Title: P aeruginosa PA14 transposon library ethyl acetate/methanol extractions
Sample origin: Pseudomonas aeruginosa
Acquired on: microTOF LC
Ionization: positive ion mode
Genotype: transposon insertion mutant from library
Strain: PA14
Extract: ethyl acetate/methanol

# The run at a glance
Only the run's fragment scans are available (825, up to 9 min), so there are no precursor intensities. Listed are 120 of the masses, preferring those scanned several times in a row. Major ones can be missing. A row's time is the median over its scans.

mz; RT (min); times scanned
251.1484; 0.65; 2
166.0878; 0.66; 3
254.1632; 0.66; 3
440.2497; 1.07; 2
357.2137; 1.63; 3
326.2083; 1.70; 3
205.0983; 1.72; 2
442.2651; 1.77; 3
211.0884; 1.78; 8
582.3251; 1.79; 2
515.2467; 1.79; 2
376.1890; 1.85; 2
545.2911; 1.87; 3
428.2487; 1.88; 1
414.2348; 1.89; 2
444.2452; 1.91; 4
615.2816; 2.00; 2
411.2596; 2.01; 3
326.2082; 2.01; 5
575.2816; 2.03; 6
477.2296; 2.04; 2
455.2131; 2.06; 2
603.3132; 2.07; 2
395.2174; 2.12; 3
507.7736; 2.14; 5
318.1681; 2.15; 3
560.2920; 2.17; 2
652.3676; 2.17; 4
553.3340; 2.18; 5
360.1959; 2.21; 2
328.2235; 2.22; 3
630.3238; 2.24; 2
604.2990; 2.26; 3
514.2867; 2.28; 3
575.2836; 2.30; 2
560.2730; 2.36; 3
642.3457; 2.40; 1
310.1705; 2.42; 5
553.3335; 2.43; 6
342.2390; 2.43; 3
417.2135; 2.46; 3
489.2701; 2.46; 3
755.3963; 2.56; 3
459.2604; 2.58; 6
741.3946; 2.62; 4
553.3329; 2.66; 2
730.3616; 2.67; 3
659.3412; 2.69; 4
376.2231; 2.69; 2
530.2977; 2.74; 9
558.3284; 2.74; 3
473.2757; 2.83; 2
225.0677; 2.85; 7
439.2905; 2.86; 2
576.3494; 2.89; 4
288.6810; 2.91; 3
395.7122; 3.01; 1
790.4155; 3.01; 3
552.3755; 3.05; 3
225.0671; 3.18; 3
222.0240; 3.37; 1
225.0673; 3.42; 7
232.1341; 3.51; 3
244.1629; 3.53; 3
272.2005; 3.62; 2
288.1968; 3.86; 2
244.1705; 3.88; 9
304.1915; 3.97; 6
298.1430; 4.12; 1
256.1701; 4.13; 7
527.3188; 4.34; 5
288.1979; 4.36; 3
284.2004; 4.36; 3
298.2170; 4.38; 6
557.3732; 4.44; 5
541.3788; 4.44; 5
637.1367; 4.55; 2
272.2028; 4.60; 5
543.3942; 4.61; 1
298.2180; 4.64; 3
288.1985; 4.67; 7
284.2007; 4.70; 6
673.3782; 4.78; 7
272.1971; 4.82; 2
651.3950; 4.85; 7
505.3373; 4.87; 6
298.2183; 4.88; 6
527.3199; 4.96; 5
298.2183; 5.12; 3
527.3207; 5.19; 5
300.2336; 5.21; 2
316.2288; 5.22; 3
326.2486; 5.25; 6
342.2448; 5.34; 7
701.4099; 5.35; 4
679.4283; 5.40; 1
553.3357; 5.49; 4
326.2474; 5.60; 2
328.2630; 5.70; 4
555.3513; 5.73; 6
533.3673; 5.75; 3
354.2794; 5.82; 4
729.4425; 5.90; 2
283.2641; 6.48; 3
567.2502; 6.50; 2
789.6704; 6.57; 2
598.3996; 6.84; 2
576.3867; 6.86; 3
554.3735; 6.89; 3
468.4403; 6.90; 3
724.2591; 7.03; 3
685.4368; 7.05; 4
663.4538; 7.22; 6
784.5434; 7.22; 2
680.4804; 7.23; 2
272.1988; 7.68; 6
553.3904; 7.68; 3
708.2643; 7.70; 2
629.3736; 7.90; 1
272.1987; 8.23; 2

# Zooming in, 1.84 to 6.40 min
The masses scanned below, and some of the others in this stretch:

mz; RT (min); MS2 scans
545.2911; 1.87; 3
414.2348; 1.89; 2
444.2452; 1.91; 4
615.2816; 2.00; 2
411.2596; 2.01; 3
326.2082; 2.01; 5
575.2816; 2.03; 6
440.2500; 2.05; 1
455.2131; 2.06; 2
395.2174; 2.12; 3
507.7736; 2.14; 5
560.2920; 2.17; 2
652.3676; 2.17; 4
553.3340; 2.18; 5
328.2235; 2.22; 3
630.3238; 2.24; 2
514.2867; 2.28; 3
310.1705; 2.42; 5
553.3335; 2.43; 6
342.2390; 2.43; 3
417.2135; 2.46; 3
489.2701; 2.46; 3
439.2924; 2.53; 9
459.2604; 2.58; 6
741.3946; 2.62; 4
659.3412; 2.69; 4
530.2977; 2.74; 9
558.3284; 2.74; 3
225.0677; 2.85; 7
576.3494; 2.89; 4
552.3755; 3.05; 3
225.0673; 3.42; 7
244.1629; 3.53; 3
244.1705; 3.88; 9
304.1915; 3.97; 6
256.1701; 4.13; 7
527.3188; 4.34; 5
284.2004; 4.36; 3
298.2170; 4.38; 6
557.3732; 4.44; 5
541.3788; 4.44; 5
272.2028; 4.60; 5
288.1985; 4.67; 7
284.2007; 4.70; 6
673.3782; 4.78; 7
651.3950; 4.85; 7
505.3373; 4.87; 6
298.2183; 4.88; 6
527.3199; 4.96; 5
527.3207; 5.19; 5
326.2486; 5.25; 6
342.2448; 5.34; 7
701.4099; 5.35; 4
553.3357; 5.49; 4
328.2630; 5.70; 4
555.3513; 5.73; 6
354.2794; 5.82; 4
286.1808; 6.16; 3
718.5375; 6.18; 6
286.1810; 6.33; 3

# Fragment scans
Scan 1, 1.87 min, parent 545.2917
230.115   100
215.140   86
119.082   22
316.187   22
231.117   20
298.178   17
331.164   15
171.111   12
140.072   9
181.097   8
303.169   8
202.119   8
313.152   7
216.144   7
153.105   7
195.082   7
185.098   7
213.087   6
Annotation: C23H41N6O9+; most likely C23H40N6O9 as [M+H]+. No structure assigned. Confidence 0.95. Class: Carboxylic acids and derivatives.
Structure candidates for C23H40N6O9 [M+H]+, most likely first:
- CC(C)C(NC(=O)C1CCCN1C(=O)C(NC(=O)C(CCC(N)=O)NC(=O)C(N)C(C)O)C(C)O)C(=O)O (in silico): 0.22
- not listed: 0.78
Annotated peaks:
- 331.164 = C13H23N4O6+
- 316.187 = C14H26N3O5+
- 215.140 = C10H19N2O3+
- 202.119 = C8H16N3O3+
- 181.097 = C9H13N2O2+
- 140.072 = C7H10NO2+
- 119.082 = C4H11N2O2+

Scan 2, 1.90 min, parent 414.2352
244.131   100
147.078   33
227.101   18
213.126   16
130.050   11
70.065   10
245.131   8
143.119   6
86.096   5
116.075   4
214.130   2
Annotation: C18H32N5O6+; most likely C18H31N5O6 as [M+H]+. No structure assigned. Confidence 0.96.
Structure candidates for C18H31N5O6 [M+H]+, most likely first:
- CCC(C)C(NC(=O)CN)C(=O)N1CCCC1C(=O)NC(CCC(N)=O)C(=O)O (in silico): 0.11
- CC(C)CC(NC(=O)CN)C(=O)N1CCCC1C(=O)NC(CCC(N)=O)C(=O)O (in silico): 0.05
- not listed: 0.84
Annotated peaks:
- 213.126 = C15H17O+
- 147.078 = C5H11N2O3+
- 143.119 = C7H15N2O+
- 130.050 = C5H8NO3+
- 86.096 = C5H12N+
- 70.065 = C4H8N+

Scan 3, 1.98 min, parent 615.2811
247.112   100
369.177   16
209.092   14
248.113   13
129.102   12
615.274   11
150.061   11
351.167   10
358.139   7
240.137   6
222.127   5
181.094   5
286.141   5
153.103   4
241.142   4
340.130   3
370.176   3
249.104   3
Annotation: C26H43N6O9S+; most likely C26H42N6O9S as [M+H]+. No structure assigned. Confidence 0.96.
Structure candidates for C26H42N6O9S [M+H]+, most likely first:
- CSCCC(NC(=O)C1CCCN1C(=O)C(CCC(=O)O)NC(=O)C(CCCCN)NC(=O)C1CCC(=O)N1)C(=O)O (in silico): 0.22
- not listed: 0.78
Annotated peaks:
- 615.274 = C26H43N6O9S+ (precursor)
- 209.092 = C10H13N2O3+
- 181.094 = C4H13N4O4+
- 153.103 = C8H13N2O+
- 129.102 = C6H13N2O+

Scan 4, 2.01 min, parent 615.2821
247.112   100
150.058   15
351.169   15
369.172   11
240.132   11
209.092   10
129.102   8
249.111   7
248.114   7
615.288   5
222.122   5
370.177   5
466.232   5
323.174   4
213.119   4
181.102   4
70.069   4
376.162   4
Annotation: C26H43N6O9S+; most likely C26H42N6O9S as [M+H]+. No structure assigned. Confidence 0.95.
Structure candidates for C26H42N6O9S [M+H]+, most likely first:
- CSCCC(NC(=O)C1CCCN1C(=O)C(CCC(=O)O)NC(=O)C(CCCCN)NC(=O)C1CCC(=O)N1)C(=O)O (in silico): 0.22
- not listed: 0.78
Annotated peaks:
- 209.092 = C10H13N2O3+
- 150.058 = C5H12NO2S+
- 129.102 = C6H13N2O+

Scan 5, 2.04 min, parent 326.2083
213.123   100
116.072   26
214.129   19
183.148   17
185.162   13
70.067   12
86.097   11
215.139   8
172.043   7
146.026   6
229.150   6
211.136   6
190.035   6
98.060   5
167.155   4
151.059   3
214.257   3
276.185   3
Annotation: Ion formula C16H28N3O4+; adduct and structure open. May be an in-source fragment. Confidence 1.00.
Annotated peaks:
- 215.139 = C10H19N2O3+
- 213.123 = C10H17N2O3+
- 183.148 = C10H19N2O+
- 167.155 = C10H19N2+
- 116.072 = C5H10NO2+
- 98.060 = C5H8NO+
- 86.097 = C5H12N+
- 70.067 = C4H8N+

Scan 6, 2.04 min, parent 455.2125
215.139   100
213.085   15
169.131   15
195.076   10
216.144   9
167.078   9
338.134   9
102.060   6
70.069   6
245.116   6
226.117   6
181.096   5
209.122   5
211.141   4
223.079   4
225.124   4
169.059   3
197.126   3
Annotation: C20H31N4O8+; most likely C20H30N4O8 as [M+H]+. No structure assigned. Confidence 0.92.
Structure candidates for C20H30N4O8 [M+H]+, most likely first:
- CC(C)C(NC(=O)C1CCCN1C(=O)C(CCC(=O)O)NC(=O)C1CCC(=O)N1)C(=O)O (in silico): 0.22
- not listed: 0.78
Annotated peaks:
- 338.134 = C15H20N3O6+
- 226.117 = C10H16N3O3+
- 215.139 = C10H19N2O3+
- 211.141 = C6H19N4O4+
- 209.122 = C6H17N4O4+
- 195.076 = C9H11N2O3+
- 181.096 = C9H13N2O2+

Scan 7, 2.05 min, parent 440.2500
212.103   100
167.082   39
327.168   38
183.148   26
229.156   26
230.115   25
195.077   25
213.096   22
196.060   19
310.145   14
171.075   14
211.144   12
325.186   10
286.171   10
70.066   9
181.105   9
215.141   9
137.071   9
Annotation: C20H34N5O6+; most likely C20H33N5O6 as [M+H]+. No structure assigned. Confidence 0.96.
Structure candidates for C20H33N5O6 [M+H]+, most likely first:
- CCC(C)C(N)C(=O)N1CCCC1C(=O)NC(CC(N)=O)C(=O)N1CCCC1C(=O)O (in silico): 0.06
- CC(C)CC(N)C(=O)N1CCCC1C(=O)NC(CC(N)=O)C(=O)N1CCCC1C(=O)O (in silico): 0.06
- not listed: 0.88
Annotated peaks:
- 325.186 = C15H25N4O4+
- 286.171 = C8H24N5O6+
- 229.156 = C11H21N2O3+
- 213.096 = C8H13N4O3+
- 212.103 = C9H14N3O3+
- 211.144 = C11H19N2O2+
- 195.077 = C9H11N2O3+
- 171.075 = C7H11N2O3+
- 167.082 = C8H11N2O2+
- 137.071 = C7H9N2O+
- 70.066 = C4H8N+

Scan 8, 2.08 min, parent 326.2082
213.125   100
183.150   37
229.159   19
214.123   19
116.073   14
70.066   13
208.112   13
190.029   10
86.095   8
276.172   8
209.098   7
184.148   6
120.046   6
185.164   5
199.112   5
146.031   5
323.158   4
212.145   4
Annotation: Ion formula C16H28N3O4+; adduct and structure open. May be an in-source fragment. Confidence 1.00.
Annotated peaks:
- 276.172 = C15H22N3O2+
- 214.123 = C14H16NO+
- 213.125 = C10H17N2O3+
- 212.145 = C15H18N+
- 208.112 = C15H14N+
- 199.112 = C14H15O+
- 185.164 = C10H21N2O+
- 183.150 = C10H19N2O+
- 120.046 = C7H6NO+
- 86.095 = C5H12N+
- 70.066 = C4H8N+

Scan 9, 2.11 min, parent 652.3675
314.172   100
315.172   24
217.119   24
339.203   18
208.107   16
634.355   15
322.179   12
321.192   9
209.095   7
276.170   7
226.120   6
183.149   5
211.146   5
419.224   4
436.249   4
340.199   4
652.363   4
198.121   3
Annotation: C30H50N7O9+; most likely C30H49N7O9 as [M+H]+. No structure assigned. Confidence 0.99. Class: Polypeptides.
Structure candidates for C30H49N7O9 [M+H]+, most likely first:
- CC(C)CC(NC(=O)C1CCCN1C(=O)C(N)CCC(N)=O)C(=O)N1CCCC1C(=O)N1CCCC1C(=O)NC(C(=O)O)C(C)O (in silico): 0.08
- CCC(C)C(NC(=O)C1CCCN1C(=O)C(N)CCC(N)=O)C(=O)N1CCCC1C(=O)N1CCCC1C(=O)NC(C(=O)O)C(C)O (in silico): 0.04
- not listed: 0.88
Annotated peaks:
- 652.363 = C30H50N7O9+ (precursor)
- 634.355 = C30H48N7O8+ (loss of H2O)
- 276.170 = C15H22N3O2+
- 226.120 = C10H16N3O3+
- 209.095 = C15H13O+
- 208.107 = C10H14N3O2+
- 183.149 = C10H19N2O+

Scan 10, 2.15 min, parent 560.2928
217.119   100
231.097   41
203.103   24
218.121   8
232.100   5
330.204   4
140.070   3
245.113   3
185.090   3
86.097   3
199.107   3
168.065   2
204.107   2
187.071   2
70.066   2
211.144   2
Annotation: C24H42N5O10+; most likely C24H41N5O10 as [M+H]+. No structure assigned. Confidence 0.99.
Structure candidates for C24H41N5O10 [M+H]+, most likely first:
- CCC(C)C(NC(=O)C(CCC(=O)O)NC(=O)C(N)C(C)O)C(=O)N1CCCC1C(=O)NC(C(=O)O)C(C)O (in silico): 0.12
- CC(C)CC(NC(=O)C(CCC(=O)O)NC(=O)C(N)C(C)O)C(=O)N1CCCC1C(=O)NC(C(=O)O)C(C)O (in silico): 0.07
- not listed: 0.81
Annotated peaks:
- 231.097 = C9H15N2O5+
- 217.119 = C9H17N2O4+
- 203.103 = C8H15N2O4+

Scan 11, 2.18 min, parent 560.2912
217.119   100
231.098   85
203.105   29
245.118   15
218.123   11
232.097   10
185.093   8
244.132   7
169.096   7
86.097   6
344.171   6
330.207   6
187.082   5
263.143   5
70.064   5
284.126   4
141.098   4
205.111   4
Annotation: C24H42N5O10+; most likely C24H41N5O10 as [M+H]+. No structure assigned. Confidence 0.94.
Structure candidates for C24H41N5O10 [M+H]+, most likely first:
- CCC(C)C(NC(=O)C(CCC(=O)O)NC(=O)C(N)C(C)O)C(=O)N1CCCC1C(=O)NC(C(=O)O)C(C)O (in silico): 0.10
- CC(C)CC(NC(=O)C(CCC(=O)O)NC(=O)C(N)C(C)O)C(=O)N1CCCC1C(=O)NC(C(=O)O)C(C)O (in silico): 0.04
- not listed: 0.86
Annotated peaks:
- 344.171 = C16H26NO7+
- 330.207 = C20H28NO3+
- 263.143 = C19H19O+
- 245.118 = C15H17O3+
- 244.132 = C15H18NO2+
- 232.097 = C13H14NO3+
- 231.098 = C9H15N2O5+
- 217.119 = C9H17N2O4+
- 187.082 = C6H11N4O3+
- 185.093 = C8H13N2O3+
- 86.097 = C5H12N+
- 70.064 = C4H8N+

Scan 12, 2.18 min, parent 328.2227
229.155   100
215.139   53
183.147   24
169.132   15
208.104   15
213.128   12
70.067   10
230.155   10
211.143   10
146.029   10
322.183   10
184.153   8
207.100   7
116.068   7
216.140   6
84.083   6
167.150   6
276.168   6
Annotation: C16H30N3O4+; most likely C16H29N3O4 as [M+H]+. No structure assigned. Confidence 0.94.
Structure candidates for C16H29N3O4 [M+H]+, most likely first:
- CCC(C)C(NC(=O)C1CCCN1C(=O)C(N)C(C)C)C(=O)O: 0.15
- Diprotin B, CC(C)CC(NC(=O)C1CCCN1C(=O)C(N)C(C)C)C(=O)O: 0.15
- not listed: 0.70
Annotated peaks:
- 276.168 = C15H22N3O2+
- 230.155 = C15H20NO+
- 229.155 = C11H21N2O3+ (loss of C5H9NO)
- 215.139 = C10H19N2O3+
- 213.128 = C15H17O+
- 211.143 = C11H19N2O2+
- 169.132 = C9H17N2O+
- 70.067 = C4H8N+

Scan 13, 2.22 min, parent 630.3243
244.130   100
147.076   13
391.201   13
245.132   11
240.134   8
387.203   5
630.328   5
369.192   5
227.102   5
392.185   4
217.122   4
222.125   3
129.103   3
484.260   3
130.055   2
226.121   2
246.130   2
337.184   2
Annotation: C30H44N7O8+; most likely C30H43N7O8 as [M+H]+. No structure assigned. Confidence 0.97.
Structure candidates for C30H43N7O8 [M+H]+, most likely first:
- NCCCCC(NC(=O)C1CCC(=O)N1)C(=O)NC(Cc1ccccc1)C(=O)N1CCCC1C(=O)NC(CCC(N)=O)C(=O)O (in silico): 0.23
- not listed: 0.77
Annotated peaks:
- 630.328 = C30H44N7O8+ (precursor)
- 240.134 = C11H18N3O3+
- 147.076 = C5H11N2O3+

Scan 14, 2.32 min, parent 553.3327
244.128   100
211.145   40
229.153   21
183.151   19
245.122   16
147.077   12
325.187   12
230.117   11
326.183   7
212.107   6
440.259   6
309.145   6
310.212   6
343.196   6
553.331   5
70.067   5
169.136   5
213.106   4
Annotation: C26H45N6O7+; most likely C26H44N6O7 as [M+H]+. No structure assigned. Confidence 0.96.
Structure candidates for C26H44N6O7 [M+H]+, most likely first:
- CC(C)CC(N)C(=O)N1CCCC1C(=O)NC(C(=O)N1CCCC1C(=O)NC(CCC(N)=O)C(=O)O)C(C)C: 0.48
- CCC(C)C(N)C(=O)N1CCCC1C(=O)NC(C(=O)N1CCCC1C(=O)NC(CCC(N)=O)C(=O)O)C(C)C (in silico): 0.06
- not listed: 0.46
Annotated peaks:
- 553.331 = C26H45N6O7+ (precursor)
- 326.183 = C14H24N5O4+
- 325.187 = C15H25N4O4+
- 309.145 = C15H21N2O5+
- 230.117 = C14H16NO2+
- 229.153 = C11H21N2O3+
- 212.107 = C14H14NO+
- 211.145 = C11H19N2O2+
- 183.151 = C10H19N2O+
- 147.077 = C5H11N2O3+
- 70.067 = C4H8N+

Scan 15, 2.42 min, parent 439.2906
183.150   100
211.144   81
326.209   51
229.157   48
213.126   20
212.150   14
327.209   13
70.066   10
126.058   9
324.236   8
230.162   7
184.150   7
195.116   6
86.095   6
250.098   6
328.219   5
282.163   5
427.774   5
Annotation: C22H39N4O5+; most likely C22H38N4O5 as [M+H]+. No structure assigned. Confidence 0.95.
Structure candidates for C22H38N4O5 [M+H]+, most likely first:
- CC(C)CC(N)C(=O)N1CCCC1C(=O)N1CCCC1C(=O)NC(CC(C)C)C(=O)O: 0.09
- CCC(C)C(N)C(=O)N1CCCC1C(=O)N1CCCC1C(=O)NC(CC(C)C)C(=O)O (in silico): 0.07
- CCC(C)C(NC(=O)C1CCCN1C(=O)C1CCCN1C(=O)C(N)CC(C)C)C(=O)O (in silico): 0.04
- CCC(C)C(N)C(=O)N1CCCC1C(=O)N1CCCC1C(=O)NC(C(=O)O)C(C)CC (in silico): 0.04
- not listed: 0.76
Annotated peaks:
- 327.209 = C20H27N2O2+
- 211.144 = C11H19N2O2+
- 195.116 = C15H15+
- 183.150 = C10H19N2O+
- 86.095 = C5H12N+
- 70.066 = C4H8N+

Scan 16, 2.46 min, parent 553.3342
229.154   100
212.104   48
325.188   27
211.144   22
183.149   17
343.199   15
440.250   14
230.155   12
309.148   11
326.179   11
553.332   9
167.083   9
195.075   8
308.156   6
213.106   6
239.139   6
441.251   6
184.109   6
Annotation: C26H45N6O7+; most likely C26H44N6O7 as [M+H]+. No structure assigned. Confidence 0.99.
Annotated peaks:
- 553.332 = C26H45N6O7+ (precursor)
- 325.188 = C15H25N4O4+
- 309.148 = C15H21N2O5+
- 308.156 = C10H22N5O6+
- 239.139 = C12H19N2O3+
- 229.154 = C11H21N2O3+
- 211.144 = C11H19N2O2+
- 183.149 = C10H19N2O+
- 167.083 = C8H11N2O2+

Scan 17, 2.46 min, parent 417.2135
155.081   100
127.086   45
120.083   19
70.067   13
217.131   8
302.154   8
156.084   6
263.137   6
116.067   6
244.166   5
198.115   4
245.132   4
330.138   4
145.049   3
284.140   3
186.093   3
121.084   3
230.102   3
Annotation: C21H29N4O5+; most likely C21H28N4O5 as [M+H]+. No structure assigned. Confidence 0.94.
Structure candidates for C21H28N4O5 [M+H]+, most likely first:
- NCC(=O)N1CCCC1C(=O)NC(Cc1ccccc1)C(=O)N1CCCC1C(=O)O (in silico): 0.21
- not listed: 0.79
Annotated peaks:
- 245.132 = C19H17+
- 244.166 = C11H22N3O3+
- 217.131 = C8H17N4O3+
- 155.081 = C7H11N2O2+
- 127.086 = C6H11N2O+
- 70.067 = C4H8N+

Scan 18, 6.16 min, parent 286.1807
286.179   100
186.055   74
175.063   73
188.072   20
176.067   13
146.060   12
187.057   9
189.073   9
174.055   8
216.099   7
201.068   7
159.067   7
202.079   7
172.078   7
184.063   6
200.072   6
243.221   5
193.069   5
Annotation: Reads as calcium adduct ion (CaC15H29NNa+). Confidence 0.79.

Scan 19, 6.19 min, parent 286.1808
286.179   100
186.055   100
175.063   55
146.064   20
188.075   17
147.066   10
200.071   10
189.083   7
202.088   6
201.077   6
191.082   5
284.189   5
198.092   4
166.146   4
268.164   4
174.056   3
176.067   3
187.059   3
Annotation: Reads as calcium adduct ion (CaC15H29NNa+). Confidence 0.79.

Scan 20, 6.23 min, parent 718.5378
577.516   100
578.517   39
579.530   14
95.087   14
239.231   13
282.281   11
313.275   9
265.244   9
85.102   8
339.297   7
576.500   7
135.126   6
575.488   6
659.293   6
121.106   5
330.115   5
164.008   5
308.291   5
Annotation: C39H77NO8P+; most likely C39H76NO8P as [M+H]+. No structure assigned. Confidence 0.92.
Annotated peaks:
- 577.516 = C37H69O4+
- 576.500 = C36H66NO4+
- 313.275 = C19H37O3+
- 282.281 = C18H36NO+
- 95.087 = C7H11+
- 85.102 = C6H13+

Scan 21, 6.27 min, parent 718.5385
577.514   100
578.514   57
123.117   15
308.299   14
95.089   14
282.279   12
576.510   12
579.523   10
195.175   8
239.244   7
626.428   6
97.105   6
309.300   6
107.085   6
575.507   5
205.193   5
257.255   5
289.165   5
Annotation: C39H77NO8P+; most likely C39H76NO8P as [M+H]+. No structure assigned. Confidence 0.98. Class: Glycerophospholipids.
Annotated peaks:
- 578.514 = C36H68NO4+
- 576.510 = C33H71NO4P+
- 575.507 = C37H67O4+
- 282.279 = C18H36NO+
- 205.193 = C15H25+
- 195.175 = C13H23O+
- 123.117 = C9H15+
- 107.085 = C8H11+

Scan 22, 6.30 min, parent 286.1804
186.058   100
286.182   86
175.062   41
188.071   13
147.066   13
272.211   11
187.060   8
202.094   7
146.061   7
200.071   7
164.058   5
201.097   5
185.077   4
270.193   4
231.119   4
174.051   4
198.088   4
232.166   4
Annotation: C18H24NO2+; most likely C18H23NO2 as [M+H]+. No structure assigned.

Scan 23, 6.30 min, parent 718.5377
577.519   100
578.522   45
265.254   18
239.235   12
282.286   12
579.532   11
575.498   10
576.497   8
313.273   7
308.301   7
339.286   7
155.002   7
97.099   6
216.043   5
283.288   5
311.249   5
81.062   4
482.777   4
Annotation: C39H77NO8P+; most likely C39H76NO8P as [M+H]+. No structure assigned. Confidence 0.95. Class: Glycerophospholipids.
Annotated peaks:
- 577.519 = C37H69O4+
- 339.286 = C21H39O3+
- 313.273 = C19H37O3+
- 265.254 = C18H33O+
- 239.235 = C16H31O+

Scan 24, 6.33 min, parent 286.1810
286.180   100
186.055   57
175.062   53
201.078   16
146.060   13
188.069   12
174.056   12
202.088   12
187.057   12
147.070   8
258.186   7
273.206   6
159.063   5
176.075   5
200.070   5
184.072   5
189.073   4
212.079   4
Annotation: C18H24NO2+; most likely C18H23NO2 as [M+H]+. No structure assigned. Confidence 0.80.
Structure candidates for C18H23NO2 [M+H]+, most likely first:
- 1-hydroxy-2-(non-1-en-1-yl)quinolin-4-one, CCCCCCCC=Cc1cc(=O)c2ccccc2n1O: 0.31
- 1-hydroxy-2-[(E)-non-2-enyl]quinolin-4-one, CCCCCCC=CCc1cc(=O)c2ccccc2n1O: 0.08
- not listed: 0.61
Annotated peaks:
- 286.180 = C18H24NO2+ (precursor)
- 258.186 = C17H24NO+ (loss of CO)
- 202.088 = C12H12NO2+ (loss of C6H12)
- 200.070 = C12H10NO2+ (loss of C6H14)
- 188.069 = C11H10NO2+ (loss of C7H14)
- 186.055 = C11H8NO2+
- 174.056 = C10H8NO2+
- 146.060 = C9H8NO+

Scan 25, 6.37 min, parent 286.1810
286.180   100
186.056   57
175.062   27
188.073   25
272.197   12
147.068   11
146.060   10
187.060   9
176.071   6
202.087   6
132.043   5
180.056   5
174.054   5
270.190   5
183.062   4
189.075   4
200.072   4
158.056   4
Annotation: C18H24NO2+; most likely C18H23NO2 as [M+H]+. No structure assigned. Confidence 0.75.
Structure candidates for C18H23NO2 [M+H]+, most likely first:
- 1-hydroxy-2-(non-1-en-1-yl)quinolin-4-one, CCCCCCCC=Cc1cc(=O)c2ccccc2n1O: 0.38
- 1-hydroxy-2-[(E)-non-2-enyl]quinolin-4-one, CCCCCCC=CCc1cc(=O)c2ccccc2n1O: 0.09
- 3-(3-cyclohexylpropyl)-4-hydroxy-1H-quinolin-2-one, O=c1[nH]c2ccccc2c(O)c1CCCC1CCCCC1: 0.03
- not listed: 0.50
Annotated peaks:
- 286.180 = C18H24NO2+ (precursor)
- 202.087 = C12H12NO2+ (loss of C6H12)
- 200.072 = C12H10NO2+ (loss of C6H14)
- 188.073 = C11H10NO2+ (loss of C7H14)
- 186.056 = C11H8NO2+
- 176.071 = C10H10NO2+
- 174.054 = C10H8NO2+
- 146.060 = C9H8NO+
- 132.043 = C8H6NO+

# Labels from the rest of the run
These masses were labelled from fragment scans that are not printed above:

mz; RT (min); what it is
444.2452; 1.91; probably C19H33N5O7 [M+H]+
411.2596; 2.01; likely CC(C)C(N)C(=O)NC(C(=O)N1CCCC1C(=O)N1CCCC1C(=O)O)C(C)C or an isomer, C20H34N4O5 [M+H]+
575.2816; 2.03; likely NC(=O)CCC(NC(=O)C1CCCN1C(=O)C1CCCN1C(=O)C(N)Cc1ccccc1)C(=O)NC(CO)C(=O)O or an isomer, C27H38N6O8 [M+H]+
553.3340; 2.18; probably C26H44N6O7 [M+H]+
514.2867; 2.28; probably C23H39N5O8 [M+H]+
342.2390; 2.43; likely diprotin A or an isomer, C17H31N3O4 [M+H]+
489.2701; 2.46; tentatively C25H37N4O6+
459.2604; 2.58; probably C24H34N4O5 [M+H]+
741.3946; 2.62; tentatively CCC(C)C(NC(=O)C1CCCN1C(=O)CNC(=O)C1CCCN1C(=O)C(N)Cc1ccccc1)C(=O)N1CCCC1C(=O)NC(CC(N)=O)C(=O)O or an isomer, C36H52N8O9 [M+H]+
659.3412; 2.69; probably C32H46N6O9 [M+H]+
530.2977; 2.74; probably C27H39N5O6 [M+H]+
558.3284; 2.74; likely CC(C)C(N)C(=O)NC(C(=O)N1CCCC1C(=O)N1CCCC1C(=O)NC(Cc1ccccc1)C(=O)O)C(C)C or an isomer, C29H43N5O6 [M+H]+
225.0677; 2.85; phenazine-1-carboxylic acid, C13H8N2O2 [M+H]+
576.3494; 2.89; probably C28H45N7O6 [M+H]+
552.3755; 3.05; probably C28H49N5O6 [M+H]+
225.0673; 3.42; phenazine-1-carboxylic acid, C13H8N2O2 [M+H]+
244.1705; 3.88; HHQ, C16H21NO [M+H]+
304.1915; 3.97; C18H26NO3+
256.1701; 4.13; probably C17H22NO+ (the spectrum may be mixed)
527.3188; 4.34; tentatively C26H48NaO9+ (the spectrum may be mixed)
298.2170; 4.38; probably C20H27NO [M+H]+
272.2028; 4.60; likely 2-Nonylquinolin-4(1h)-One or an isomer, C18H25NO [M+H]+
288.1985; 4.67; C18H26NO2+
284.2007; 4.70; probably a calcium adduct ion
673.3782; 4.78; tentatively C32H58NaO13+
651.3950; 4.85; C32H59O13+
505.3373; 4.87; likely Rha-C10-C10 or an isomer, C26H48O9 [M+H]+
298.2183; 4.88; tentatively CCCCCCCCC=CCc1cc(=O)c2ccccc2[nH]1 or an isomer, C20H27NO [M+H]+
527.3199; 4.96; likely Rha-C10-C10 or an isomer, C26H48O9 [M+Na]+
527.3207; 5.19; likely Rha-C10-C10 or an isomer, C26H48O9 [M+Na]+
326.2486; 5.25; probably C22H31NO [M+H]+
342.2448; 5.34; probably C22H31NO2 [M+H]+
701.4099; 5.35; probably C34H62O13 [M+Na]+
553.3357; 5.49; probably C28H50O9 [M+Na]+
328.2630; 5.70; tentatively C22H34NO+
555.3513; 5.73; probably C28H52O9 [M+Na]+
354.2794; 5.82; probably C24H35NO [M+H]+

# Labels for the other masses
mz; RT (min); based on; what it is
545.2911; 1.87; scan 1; probably C23H40N6O9 [M+H]+
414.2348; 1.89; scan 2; probably C18H31N5O6 [M+H]+
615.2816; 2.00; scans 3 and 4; probably C26H42N6O9S [M+H]+
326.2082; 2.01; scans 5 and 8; C16H28N3O4+
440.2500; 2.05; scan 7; probably C20H33N5O6 [M+H]+
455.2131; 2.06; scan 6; probably C20H30N4O8 [M+H]+
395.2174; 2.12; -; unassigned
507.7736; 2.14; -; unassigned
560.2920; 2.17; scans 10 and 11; probably C24H41N5O10 [M+H]+
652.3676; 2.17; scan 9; probably C30H49N7O9 [M+H]+
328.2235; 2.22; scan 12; probably C16H29N3O4 [M+H]+
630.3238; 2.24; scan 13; probably C30H43N7O8 [M+H]+
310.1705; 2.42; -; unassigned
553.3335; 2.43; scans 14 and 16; probably C26H44N6O7 [M+H]+
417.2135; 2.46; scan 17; probably C21H28N4O5 [M+H]+
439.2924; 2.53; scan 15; probably C22H38N4O5 [M+H]+
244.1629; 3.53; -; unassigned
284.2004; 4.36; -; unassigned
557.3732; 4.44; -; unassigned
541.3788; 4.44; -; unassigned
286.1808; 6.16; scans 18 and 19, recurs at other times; probably a calcium adduct ion (perhaps background, or a peak's tail)
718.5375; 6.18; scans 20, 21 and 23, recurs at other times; probably C39H76NO8P [M+H]+ (perhaps background, or a peak's tail)
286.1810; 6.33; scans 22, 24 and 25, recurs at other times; probably C18H23NO2 [M+H]+ (perhaps background, or a peak's tail)